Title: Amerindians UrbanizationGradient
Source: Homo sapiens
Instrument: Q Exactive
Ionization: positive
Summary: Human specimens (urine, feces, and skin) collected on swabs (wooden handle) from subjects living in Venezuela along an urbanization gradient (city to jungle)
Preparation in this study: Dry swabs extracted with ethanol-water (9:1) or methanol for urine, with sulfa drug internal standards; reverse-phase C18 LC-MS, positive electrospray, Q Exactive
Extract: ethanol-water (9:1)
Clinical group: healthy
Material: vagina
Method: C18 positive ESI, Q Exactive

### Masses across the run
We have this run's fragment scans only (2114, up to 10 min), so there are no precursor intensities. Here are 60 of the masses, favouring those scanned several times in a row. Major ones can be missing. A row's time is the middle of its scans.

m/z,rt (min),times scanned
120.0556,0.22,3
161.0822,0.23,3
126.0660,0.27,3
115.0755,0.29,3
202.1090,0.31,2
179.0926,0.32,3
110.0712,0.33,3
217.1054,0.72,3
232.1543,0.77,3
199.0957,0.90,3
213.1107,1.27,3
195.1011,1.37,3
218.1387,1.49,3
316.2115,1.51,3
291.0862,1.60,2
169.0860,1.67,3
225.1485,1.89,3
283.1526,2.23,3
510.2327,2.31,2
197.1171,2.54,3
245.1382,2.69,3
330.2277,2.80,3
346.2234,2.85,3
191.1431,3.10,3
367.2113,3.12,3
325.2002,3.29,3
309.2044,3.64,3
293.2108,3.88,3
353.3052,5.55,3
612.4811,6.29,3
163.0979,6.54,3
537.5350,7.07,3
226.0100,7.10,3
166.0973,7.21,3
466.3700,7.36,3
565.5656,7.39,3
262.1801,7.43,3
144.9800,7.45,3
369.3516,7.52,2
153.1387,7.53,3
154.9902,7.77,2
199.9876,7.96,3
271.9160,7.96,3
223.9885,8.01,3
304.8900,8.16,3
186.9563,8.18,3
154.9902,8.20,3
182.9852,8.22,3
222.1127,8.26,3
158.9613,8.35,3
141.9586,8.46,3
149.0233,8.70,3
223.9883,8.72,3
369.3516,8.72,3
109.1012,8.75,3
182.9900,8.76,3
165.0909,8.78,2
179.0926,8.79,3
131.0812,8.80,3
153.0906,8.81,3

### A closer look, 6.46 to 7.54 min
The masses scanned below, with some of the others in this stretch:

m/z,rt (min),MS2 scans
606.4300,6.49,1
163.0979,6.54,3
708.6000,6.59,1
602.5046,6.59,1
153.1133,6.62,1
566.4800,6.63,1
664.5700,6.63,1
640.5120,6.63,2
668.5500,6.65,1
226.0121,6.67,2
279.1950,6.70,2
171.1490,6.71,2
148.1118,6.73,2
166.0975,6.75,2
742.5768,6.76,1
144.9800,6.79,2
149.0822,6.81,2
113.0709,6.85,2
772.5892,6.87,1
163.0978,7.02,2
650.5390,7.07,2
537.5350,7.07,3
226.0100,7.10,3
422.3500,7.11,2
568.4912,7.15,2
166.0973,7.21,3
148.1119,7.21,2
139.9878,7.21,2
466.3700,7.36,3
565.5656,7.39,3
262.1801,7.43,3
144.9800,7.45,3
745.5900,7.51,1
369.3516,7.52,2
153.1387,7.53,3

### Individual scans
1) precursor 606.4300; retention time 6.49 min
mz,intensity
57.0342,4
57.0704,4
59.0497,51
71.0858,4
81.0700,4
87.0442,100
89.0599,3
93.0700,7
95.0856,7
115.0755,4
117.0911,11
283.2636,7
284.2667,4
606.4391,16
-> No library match. No formula scored well. By mass alone: 95.0856 C7H11+, 93.0700 C7H9+, 87.0442 C4H7O2+, 59.0497 C3H7O+.

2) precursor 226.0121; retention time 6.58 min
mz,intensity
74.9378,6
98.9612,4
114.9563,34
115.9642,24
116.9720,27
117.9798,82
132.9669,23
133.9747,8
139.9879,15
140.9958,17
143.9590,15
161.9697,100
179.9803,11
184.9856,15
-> Likely inorganic or metal-containing ion.

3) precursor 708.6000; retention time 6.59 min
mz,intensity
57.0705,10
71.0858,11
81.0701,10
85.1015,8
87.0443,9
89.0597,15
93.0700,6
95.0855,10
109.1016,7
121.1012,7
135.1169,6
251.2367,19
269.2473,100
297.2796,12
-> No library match. No formula scored well. By mass alone: 95.0855 C7H11+, 89.0597 C4H9O2+, 81.0701 C6H9+, 71.0858 C5H11+, 57.0705 C4H9+.

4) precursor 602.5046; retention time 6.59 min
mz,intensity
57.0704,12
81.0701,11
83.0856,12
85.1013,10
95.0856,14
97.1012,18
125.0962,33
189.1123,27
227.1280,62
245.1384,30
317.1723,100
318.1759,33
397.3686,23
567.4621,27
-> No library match. No formula scored well. By mass alone: 97.1012 C7H13+, 95.0856 C7H11+, 83.0856 C6H11+, 81.0701 C6H9+, 57.0704 C4H9+.

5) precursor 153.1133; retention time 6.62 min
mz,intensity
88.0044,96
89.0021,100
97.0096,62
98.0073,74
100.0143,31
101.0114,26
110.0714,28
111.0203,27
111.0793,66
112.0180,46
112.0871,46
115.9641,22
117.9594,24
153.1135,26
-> Ion formula probably C7H13N4+. Much of the strong signal is not assigned to this ion.

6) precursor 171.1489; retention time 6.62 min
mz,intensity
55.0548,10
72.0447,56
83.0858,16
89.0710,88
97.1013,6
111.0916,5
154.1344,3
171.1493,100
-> Peaks explained: 89.0710 C3H9N2O+, 72.0447 C3H6NO+. C9H19N2O+; most likely C9H18N2O as [M+H]+. No structure assigned.
Structure candidates for C9H18N2O [M+H]+, most likely first: 3-Cyclohexyl-1,1-dimethylurea, CN(C)C(=O)NC1CCCCC1 28%; something else 72%

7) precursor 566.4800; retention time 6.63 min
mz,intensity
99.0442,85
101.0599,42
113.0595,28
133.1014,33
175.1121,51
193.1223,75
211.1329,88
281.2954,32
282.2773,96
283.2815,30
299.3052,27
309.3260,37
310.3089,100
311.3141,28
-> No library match. No formula scored well. By mass alone: 101.0599 C5H9O2+, 99.0442 C5H7O2+.

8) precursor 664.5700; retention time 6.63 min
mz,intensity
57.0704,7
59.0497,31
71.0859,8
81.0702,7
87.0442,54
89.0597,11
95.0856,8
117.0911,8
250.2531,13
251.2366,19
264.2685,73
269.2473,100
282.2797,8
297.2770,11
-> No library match. Ranked ion formulas (unconfirmed): C37H78NO8+, score 0.15. By mass alone: 95.0856 C7H11+, 89.0597 C4H9O2+, 87.0442 C4H7O2+, 71.0859 C5H11+, 59.0497 C3H7O+.

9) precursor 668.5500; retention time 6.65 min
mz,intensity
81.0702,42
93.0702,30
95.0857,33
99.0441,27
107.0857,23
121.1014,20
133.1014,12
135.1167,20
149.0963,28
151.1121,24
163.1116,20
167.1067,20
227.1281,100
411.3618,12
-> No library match. No formula scored well. By mass alone: 151.1121 C10H15O+, 149.0963 C10H13O+, 95.0857 C7H11+, 93.0702 C7H9+, 81.0702 C6H9+.

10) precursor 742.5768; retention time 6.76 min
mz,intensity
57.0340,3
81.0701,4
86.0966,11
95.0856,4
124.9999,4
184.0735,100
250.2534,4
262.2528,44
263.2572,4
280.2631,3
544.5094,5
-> [M+H]+ of PC O-34:3, C42H80NO7P (rule-based lipid annotation).

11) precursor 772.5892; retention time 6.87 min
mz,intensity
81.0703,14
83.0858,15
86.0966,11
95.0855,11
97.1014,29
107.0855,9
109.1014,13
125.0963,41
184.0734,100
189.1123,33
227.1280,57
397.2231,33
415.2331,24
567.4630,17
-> Fragment formulas: 227.1280 C12H19O4+, 184.0734 C5H15NO4P+. Precursor ion composition C43H83NO8P+; no structure assigned.

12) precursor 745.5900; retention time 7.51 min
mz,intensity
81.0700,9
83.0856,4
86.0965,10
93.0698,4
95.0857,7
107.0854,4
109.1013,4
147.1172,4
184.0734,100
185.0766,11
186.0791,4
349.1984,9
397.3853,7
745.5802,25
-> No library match. No formula scored well. By mass alone: 95.0857 C7H11+, 86.0965 C5H12N+, 81.0700 C6H9+.

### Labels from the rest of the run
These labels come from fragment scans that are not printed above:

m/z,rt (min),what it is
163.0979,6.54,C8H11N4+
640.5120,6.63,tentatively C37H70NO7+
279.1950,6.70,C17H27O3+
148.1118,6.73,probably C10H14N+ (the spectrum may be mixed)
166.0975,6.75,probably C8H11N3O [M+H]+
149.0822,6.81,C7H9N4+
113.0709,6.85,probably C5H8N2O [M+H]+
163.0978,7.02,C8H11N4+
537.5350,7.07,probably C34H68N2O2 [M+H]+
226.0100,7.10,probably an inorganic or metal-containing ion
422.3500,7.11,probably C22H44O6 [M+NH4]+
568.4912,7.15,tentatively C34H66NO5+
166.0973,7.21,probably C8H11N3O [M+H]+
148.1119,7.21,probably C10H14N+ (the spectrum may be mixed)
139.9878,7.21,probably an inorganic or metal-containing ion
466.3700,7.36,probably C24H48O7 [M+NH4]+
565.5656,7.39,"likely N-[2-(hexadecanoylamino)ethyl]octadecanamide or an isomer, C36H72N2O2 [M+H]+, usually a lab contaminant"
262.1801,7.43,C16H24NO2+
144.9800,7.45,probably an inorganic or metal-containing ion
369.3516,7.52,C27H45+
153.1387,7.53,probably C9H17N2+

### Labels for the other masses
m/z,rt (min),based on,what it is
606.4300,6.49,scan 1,no label
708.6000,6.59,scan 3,no label
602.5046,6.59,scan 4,no label
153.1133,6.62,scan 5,tentatively C7H13N4+ (the spectrum may be mixed)
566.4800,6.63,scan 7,no label
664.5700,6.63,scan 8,no label
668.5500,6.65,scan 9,no label
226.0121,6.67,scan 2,probably an inorganic or metal-containing ion
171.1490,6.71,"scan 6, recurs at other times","probably C9H18N2O [M+H]+ (perhaps background, or a peak's tail)"
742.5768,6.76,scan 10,"PC O-34:3, C42H80NO7P [M+H]+"
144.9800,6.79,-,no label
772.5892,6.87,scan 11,C43H83NO8P+
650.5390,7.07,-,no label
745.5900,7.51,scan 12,no label